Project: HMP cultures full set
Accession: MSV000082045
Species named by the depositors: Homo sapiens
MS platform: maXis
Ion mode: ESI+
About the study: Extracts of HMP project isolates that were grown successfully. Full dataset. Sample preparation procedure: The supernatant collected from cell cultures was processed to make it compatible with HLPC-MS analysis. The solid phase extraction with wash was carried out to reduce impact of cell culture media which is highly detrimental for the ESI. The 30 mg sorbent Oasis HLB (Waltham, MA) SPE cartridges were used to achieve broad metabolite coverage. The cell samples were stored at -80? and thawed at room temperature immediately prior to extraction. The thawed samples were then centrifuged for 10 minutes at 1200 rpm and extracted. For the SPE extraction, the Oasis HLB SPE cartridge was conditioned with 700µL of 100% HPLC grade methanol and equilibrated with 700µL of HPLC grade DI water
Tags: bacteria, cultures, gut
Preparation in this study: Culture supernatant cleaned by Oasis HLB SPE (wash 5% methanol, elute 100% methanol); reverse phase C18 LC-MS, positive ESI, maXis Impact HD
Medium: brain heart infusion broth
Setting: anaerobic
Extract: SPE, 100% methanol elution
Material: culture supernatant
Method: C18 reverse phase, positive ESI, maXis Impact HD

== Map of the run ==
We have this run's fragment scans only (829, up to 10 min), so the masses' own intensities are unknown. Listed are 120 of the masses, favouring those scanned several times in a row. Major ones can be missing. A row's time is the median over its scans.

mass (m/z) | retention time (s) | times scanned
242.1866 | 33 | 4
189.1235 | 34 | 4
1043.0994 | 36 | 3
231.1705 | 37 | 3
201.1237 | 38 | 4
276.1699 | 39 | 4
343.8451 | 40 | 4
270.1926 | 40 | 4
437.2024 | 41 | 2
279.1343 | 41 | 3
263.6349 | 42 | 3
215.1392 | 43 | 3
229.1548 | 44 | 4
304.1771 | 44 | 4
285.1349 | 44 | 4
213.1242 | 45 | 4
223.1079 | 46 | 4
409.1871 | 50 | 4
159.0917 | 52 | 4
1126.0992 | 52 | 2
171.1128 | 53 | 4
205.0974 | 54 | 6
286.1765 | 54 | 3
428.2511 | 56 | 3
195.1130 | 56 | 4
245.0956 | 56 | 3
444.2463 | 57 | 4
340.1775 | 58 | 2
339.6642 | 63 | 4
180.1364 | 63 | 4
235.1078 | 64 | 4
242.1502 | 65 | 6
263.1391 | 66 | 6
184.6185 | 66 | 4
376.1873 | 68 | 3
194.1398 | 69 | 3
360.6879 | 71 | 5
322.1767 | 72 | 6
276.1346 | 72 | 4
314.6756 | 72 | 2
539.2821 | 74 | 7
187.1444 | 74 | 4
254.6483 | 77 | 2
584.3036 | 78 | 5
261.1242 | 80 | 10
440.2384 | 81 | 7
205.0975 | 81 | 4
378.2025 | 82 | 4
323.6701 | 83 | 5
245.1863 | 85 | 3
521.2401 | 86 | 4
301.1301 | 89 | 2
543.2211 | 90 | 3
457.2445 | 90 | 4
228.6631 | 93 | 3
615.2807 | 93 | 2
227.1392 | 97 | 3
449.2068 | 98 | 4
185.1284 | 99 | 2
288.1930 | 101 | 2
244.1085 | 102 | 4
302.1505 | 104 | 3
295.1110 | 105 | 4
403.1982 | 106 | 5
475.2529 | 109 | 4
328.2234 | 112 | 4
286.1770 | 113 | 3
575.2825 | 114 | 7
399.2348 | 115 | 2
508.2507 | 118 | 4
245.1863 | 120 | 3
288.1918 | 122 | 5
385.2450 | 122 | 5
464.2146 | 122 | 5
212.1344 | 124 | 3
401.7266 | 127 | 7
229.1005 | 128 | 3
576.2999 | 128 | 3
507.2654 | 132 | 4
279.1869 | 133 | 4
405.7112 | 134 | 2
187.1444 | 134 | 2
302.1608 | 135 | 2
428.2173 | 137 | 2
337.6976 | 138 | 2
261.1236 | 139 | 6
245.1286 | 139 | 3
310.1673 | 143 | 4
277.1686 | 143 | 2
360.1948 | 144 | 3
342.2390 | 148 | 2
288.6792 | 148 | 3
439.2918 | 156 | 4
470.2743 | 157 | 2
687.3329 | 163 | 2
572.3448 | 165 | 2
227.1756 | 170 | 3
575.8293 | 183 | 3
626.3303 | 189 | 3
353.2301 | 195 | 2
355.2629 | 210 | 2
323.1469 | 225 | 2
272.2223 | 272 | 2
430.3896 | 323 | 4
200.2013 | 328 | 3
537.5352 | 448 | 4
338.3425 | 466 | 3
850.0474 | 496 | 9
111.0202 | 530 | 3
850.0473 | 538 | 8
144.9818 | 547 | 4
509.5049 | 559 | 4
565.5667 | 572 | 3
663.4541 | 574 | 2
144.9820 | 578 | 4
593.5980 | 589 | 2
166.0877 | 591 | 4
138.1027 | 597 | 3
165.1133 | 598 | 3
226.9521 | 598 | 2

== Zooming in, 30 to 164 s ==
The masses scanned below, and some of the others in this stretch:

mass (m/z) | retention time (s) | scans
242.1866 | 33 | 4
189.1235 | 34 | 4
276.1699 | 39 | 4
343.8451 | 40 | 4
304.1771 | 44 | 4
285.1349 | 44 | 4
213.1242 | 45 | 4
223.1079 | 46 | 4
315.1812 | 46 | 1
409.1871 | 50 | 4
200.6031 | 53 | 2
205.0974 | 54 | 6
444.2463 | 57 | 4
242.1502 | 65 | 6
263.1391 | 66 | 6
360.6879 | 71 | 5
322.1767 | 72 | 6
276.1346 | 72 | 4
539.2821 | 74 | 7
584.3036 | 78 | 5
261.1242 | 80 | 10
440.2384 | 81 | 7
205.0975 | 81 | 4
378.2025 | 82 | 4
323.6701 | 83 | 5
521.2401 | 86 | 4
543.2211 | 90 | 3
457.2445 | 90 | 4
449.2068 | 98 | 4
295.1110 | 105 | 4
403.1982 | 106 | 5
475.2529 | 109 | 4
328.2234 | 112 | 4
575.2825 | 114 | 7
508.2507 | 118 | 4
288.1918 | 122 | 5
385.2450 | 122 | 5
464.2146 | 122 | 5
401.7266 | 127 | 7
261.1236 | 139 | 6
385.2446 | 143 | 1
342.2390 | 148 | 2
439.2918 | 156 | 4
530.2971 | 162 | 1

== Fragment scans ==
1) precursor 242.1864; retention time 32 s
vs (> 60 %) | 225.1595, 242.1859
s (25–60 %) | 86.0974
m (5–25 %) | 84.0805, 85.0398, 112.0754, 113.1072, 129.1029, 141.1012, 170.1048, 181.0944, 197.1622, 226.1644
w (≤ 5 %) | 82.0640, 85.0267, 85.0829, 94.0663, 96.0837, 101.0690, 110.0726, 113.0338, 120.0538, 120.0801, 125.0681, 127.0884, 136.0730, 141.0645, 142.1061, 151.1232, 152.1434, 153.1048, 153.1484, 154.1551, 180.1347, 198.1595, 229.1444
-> Peaks explained: 225.1595 C12H21N2O2+, 141.1012 C7H13N2O+, 86.0974 C5H12N+. C12H24N3O2+; most likely C12H23N3O2 as [M+H]+. No structure assigned. Estimated probability 0.72.
Candidates for C12H23N3O2 [M+H]+, with the chance of each:
  3-(4-aminobutyl)-6-(2-methylpropyl)piperazine-2,5-dione, CC(C)CC1NC(=O)C(CCCCN)NC1=O 0.40
  3-(4-aminobutyl)-6-[(2S)-butan-2-yl]piperazine-2,5-dione, CCC(C)C1NC(=O)C(CCCCN)NC1=O (in silico) 0.10
  something else 0.50

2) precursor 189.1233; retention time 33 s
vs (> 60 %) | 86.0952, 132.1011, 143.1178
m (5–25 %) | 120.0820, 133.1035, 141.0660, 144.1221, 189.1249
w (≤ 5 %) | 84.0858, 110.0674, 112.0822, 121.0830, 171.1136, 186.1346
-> Assigned product ions: 143.1178 C7H15N2O+, 132.1011 C6H14NO2+, 86.0952 C5H12N+. C8H17N2O3+; most likely C8H16N2O3 as [M+H]+. No structure assigned. Estimated probability 0.97. Likely class: Carboxylic acids and derivatives.
Candidates for C8H16N2O3 [M+H]+, with the chance of each:
  Gly-Ile, CCC(C)C(NC(=O)CN)C(=O)O 0.17
  something else 0.83

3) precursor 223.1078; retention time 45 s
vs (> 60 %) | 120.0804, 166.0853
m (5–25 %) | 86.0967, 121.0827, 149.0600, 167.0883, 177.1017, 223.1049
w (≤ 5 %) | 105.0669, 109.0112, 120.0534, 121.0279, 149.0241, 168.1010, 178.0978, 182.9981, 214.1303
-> Fragments: 177.1017 C10H13N2O+, 166.0853 C9H12NO2+, 149.0600 C9H9O2+. Formula C11H14N2O3, ion [M+H]+. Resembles Glycyl-L-phenylalanine (N(C(=O)CN)C(Cc1ccccc1)C(=O)O) but not peak for peak; possibly an isomer.

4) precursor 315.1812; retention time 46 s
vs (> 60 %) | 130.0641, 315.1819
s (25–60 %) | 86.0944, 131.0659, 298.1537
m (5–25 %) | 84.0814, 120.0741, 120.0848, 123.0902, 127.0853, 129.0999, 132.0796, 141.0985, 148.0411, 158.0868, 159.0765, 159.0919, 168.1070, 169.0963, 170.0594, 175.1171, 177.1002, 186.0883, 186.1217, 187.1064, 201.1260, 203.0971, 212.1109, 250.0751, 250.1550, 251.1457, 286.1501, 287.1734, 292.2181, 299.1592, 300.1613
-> Losses from the precursor: NH3 to 298.1537. Assigned ions: 298.1537 C17H20N3O2+, 169.0963 C8H13N2O2+, 130.0641 C9H8N+. Best ion formula, uncertain: C17H23N4O2+. Estimated probability 0.64.

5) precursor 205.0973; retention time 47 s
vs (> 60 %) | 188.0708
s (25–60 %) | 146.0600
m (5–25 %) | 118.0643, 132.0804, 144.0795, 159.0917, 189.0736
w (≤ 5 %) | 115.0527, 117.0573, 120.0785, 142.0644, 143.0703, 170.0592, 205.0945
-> Neutral losses: H3N (ammonia) to 188.0708. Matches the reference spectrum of Tryptophan. Formula C11H12N2O2, ion [M+H]+, structure NC(Cc1c[nH]c2ccccc12)C(=O)O. The isomer O=C(O)CNCc1c[nH]c2ccccc12 fits about as well.

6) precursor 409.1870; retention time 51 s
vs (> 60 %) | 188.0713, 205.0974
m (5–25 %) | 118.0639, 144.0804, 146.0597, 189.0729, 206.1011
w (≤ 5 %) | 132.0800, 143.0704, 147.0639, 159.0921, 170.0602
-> Appears at about the same time as scan 5, and together they fit one molecule, C11H12N2O2, as [M+H]+ there and [2M+H]+ here. So this ion is probably C22H25N4O4+.

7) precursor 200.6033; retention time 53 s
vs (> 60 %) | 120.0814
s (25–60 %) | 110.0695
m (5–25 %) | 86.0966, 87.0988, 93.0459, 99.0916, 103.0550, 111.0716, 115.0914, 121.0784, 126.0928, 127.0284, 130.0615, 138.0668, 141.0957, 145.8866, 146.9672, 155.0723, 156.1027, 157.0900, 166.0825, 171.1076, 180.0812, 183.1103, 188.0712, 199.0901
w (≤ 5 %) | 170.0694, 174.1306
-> Unassigned.

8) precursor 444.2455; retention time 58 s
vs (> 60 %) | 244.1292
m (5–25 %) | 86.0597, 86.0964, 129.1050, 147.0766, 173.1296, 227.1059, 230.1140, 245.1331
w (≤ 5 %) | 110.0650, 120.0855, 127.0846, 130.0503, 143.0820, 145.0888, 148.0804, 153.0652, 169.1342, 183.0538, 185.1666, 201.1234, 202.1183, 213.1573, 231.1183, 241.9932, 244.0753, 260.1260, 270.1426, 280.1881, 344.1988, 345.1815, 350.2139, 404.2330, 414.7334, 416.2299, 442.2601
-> Fragments: 244.1292 C10H18N3O4+, 147.0766 C5H11N2O3+. C19H34N5O7+; most likely C19H33N5O7 as [M+H]+. No structure assigned. Estimated probability 0.93.
Candidates for C19H33N5O7 [M+H]+, with the chance of each:
  CCC(C)C(NC(=O)C(N)CO)C(=O)N1CCCC1C(=O)NC(CCC(N)=O)C(=O)O (in silico) 0.09
  CC(C)CC(NC(=O)C(N)CO)C(=O)N1CCCC1C(=O)NC(CCC(N)=O)C(=O)O (in silico) 0.06
  something else 0.85

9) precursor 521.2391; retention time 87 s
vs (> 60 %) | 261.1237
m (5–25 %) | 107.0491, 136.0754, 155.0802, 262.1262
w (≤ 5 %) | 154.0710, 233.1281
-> Fragment formulas: 261.1237 C14H17N2O3+, 233.1281 C13H17N2O2+, 155.0802 C7H11N2O2+, 136.0754 C8H10NO+, 107.0491 C7H7O+. Composition C28H33N4O6+; not identified further. Estimated probability 1.00. Likely class: Carboxylic acids and derivatives.

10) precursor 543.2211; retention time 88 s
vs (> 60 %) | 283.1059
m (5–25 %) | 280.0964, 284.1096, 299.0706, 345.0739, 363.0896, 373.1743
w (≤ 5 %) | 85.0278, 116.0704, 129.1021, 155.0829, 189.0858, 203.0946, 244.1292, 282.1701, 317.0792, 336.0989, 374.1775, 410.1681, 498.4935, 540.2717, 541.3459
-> Composition C28H32N4NaO6+; not identified further. Estimated probability 0.98.

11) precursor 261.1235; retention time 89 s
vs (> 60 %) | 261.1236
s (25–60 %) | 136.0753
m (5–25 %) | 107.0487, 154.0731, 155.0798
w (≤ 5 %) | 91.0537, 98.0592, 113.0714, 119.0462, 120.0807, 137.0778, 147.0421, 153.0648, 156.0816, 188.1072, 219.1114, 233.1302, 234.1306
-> Marker ions: 136.0753 tyrosine immonium, 107.0487 hydroxybenzyl. Level 3: C14H16N2O3 | [M+H]+ | cyclo(tyrosyl-prolyl) or isomer | O=C1C(Cc2ccc(O)cc2)N=C(O)C2CCCN12

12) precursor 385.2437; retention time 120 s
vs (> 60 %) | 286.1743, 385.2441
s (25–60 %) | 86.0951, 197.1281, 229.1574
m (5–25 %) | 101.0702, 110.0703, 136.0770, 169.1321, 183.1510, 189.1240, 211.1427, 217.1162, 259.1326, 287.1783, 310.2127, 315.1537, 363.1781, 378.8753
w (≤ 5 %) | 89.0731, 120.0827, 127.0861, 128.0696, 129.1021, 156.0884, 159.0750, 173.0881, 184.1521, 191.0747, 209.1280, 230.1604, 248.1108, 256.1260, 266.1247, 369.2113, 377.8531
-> C18H33N4O5+; most likely C18H32N4O5 as [M+H]+. No structure assigned. Estimated probability 0.92. Likely class: Polypeptides.

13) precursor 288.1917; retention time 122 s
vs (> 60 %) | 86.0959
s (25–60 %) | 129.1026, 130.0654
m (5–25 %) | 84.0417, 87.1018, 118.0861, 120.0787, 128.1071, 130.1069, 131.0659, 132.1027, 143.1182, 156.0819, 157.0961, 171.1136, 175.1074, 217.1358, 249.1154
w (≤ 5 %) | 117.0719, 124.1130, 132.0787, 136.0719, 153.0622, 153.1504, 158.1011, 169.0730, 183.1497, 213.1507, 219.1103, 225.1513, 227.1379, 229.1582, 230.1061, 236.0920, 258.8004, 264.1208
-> Fragments: 129.1026 C6H13N2O+, 86.0959 C5H12N+. C13H26N3O4+; most likely C13H25N3O4 as [M+H]+. No structure assigned. Estimated probability 0.95.
Candidates for C13H25N3O4 [M+H]+, with the chance of each:
  Gly-Val-Leu, CC(C)CC(NC(=O)C(NC(=O)CN)C(C)C)C(=O)O 0.10
  Gly-Leu-Val, CC(C)CC(NC(=O)CN)C(=O)NC(C(=O)O)C(C)C 0.08
  Leu-Gly-Val, CC(C)CC(N)C(=O)NCC(=O)NC(C(=O)O)C(C)C 0.07
  Gly-Ile-Val, CCC(C)C(NC(=O)CN)C(=O)NC(C(=O)O)C(C)C 0.06
  Gly-Val-Ile, CCC(C)C(NC(=O)C(NC(=O)CN)C(C)C)C(=O)O 0.05
  something else 0.64

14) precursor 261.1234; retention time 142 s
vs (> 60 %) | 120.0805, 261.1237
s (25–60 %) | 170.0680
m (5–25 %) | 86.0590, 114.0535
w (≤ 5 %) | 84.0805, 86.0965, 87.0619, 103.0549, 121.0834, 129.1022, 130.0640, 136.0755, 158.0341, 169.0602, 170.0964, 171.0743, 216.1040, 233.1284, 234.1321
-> The precursor loses CO (carbon monoxide) to 233.1284. Formula C14H16N2O3, ion [M+H]+. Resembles cyclo(Phe-4-Hyp) (O=C1NC(Cc2ccccc2)C(=O)N2CC(O)CC12) but not peak for peak; possibly an isomer. (Organic acids and derivatives > Carboxylic acids and derivatives)

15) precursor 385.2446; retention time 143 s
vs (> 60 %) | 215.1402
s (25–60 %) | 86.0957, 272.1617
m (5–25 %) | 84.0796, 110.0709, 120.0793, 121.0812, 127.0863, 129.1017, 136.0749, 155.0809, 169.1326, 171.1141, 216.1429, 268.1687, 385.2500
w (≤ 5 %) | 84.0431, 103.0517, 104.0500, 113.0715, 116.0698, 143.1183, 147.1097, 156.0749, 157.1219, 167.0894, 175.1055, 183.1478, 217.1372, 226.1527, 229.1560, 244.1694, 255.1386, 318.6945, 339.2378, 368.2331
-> Fragment formulas: 127.0863 C6H11N2O+, 86.0957 C5H12N+. C18H33N4O5+; most likely C18H32N4O5 as [M+H]+. No structure assigned. Estimated probability 0.94. Likely class: Polypeptides.
Candidates for C18H32N4O5 [M+H]+, with the chance of each:
  CCC(C)C(N)C(=O)NCC(=O)N1CCCC1C(=O)NC(C(=O)O)C(C)C (in silico) 0.11
  CC(C)CC(N)C(=O)NCC(=O)N1CCCC1C(=O)NC(C(=O)O)C(C)C (in silico) 0.11
  something else 0.78

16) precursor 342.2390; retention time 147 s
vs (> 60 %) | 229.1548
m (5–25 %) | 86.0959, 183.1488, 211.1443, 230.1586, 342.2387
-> Fragments: 229.1548 C11H21N2O3+, 211.1443 C11H19N2O2+. C17H31N3O4, seen as [M+H]+. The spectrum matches diprotin A, CCC(C)C(N)C(=O)N1CCCC1C(=O)NC(C(=O)O)C(C)CC (MSI level 2). Stereochemistry is not determined.

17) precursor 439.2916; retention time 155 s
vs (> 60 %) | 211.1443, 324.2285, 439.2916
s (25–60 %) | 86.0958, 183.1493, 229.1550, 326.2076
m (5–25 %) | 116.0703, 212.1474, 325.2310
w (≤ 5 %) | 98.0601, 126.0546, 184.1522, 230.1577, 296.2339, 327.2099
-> Peaks explained: 211.1443 C11H19N2O2+, 183.1493 C10H19N2O+, 86.0958 C5H12N+. C22H39N4O5+; most likely C22H38N4O5 as [M+H]+. No structure assigned. Estimated probability 0.99.
Candidates for C22H38N4O5 [M+H]+, with the chance of each:
  CC(C)CC(N)C(=O)N1CCCC1C(=O)NC(CC(C)C)C(=O)N1CCCC1C(=O)O (in silico) 0.07
  CCC(C)C(N)C(=O)N1CCCC1C(=O)NC(CC(C)C)C(=O)N1CCCC1C(=O)O (in silico) 0.04
  CCC(C)C(NC(=O)C1CCCN1C(=O)C(N)CC(C)C)C(=O)N1CCCC1C(=O)O (in silico) 0.03
  something else 0.86

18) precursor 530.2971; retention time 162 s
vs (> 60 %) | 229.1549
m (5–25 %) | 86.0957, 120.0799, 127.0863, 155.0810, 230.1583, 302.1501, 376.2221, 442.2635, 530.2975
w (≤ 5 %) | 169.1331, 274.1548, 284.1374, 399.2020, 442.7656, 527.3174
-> Peaks explained: 229.1549 C11H21N2O3+, 155.0810 C7H11N2O2+, 127.0863 C6H11N2O+. C27H40N5O6+; most likely C27H39N5O6 as [M+H]+. No structure assigned. Estimated probability 0.97.
Candidates for C27H39N5O6 [M+H]+, with the chance of each:
  CCC(C)C(NC(=O)C1CCCN1C(=O)C(Cc1ccccc1)NC(=O)C1CCCN1C(=O)CN)C(=O)O 0.49
  CC(C)CC(NC(=O)C1CCCN1C(=O)C(Cc1ccccc1)NC(=O)C1CCCN1C(=O)CN)C(=O)O 0.21
  something else 0.30

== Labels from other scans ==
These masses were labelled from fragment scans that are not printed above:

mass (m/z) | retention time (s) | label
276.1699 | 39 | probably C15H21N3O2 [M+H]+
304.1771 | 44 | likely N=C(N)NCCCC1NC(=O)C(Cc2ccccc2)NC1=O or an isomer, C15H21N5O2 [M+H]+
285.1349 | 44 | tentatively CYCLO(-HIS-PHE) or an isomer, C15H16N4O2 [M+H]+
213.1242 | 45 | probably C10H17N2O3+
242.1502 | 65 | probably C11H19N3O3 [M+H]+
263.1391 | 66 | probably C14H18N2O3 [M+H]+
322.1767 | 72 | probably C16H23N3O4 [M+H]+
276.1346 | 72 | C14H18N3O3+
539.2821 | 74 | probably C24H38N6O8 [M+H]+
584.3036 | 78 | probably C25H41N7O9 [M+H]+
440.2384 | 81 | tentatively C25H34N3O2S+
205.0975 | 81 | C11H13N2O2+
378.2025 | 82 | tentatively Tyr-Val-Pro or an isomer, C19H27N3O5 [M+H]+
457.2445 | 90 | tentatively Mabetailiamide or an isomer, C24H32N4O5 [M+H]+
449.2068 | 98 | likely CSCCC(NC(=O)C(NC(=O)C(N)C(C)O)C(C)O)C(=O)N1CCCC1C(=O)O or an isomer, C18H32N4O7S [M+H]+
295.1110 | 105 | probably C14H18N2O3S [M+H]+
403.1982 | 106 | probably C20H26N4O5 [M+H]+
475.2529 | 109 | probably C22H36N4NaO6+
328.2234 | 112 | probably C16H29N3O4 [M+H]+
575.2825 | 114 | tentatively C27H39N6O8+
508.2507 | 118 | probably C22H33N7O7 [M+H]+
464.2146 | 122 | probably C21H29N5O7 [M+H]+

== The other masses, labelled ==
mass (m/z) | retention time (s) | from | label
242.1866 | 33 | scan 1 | probably C12H23N3O2 [M+H]+
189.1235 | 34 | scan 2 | probably C8H16N2O3 [M+H]+
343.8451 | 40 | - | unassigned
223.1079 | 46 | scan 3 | tentatively Glycyl-L-phenylalanine or an isomer, C11H14N2O3 [M+H]+
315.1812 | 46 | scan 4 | tentatively C17H23N4O2+
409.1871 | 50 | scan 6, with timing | probably [2M+H]+ of the molecule that gives 205.0974 (putatively Tryptophan or an isomer)
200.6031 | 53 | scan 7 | unassigned
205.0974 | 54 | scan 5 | putatively Tryptophan or an isomer, C11H12N2O2 [M+H]+
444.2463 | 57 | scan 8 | probably C19H33N5O7 [M+H]+
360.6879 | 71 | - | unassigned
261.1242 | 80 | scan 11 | tentatively cyclo(tyrosyl-prolyl) or an isomer, C14H16N2O3 [M+H]+
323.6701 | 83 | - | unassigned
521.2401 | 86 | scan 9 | C28H33N4O6+
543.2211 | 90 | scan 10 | C28H32N4NaO6+
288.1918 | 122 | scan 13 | probably C13H25N3O4 [M+H]+
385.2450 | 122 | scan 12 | probably C18H32N4O5 [M+H]+
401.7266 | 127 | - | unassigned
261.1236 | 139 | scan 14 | tentatively cyclo(Phe-4-Hyp) or an isomer, C14H16N2O3 [M+H]+
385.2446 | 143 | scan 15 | probably C18H32N4O5 [M+H]+
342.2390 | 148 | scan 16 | putatively diprotin A or an isomer, C17H31N3O4 [M+H]+
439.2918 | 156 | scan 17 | probably C22H38N4O5 [M+H]+
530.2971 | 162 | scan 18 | probably C27H39N5O6 [M+H]+

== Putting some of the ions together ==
- At 54 s, 2 masses probably come from one molecule, putatively Tryptophan or an isomer (C11H12N2O2): 205.0974 [M+H]+ and 409.1871 [2M+H]+.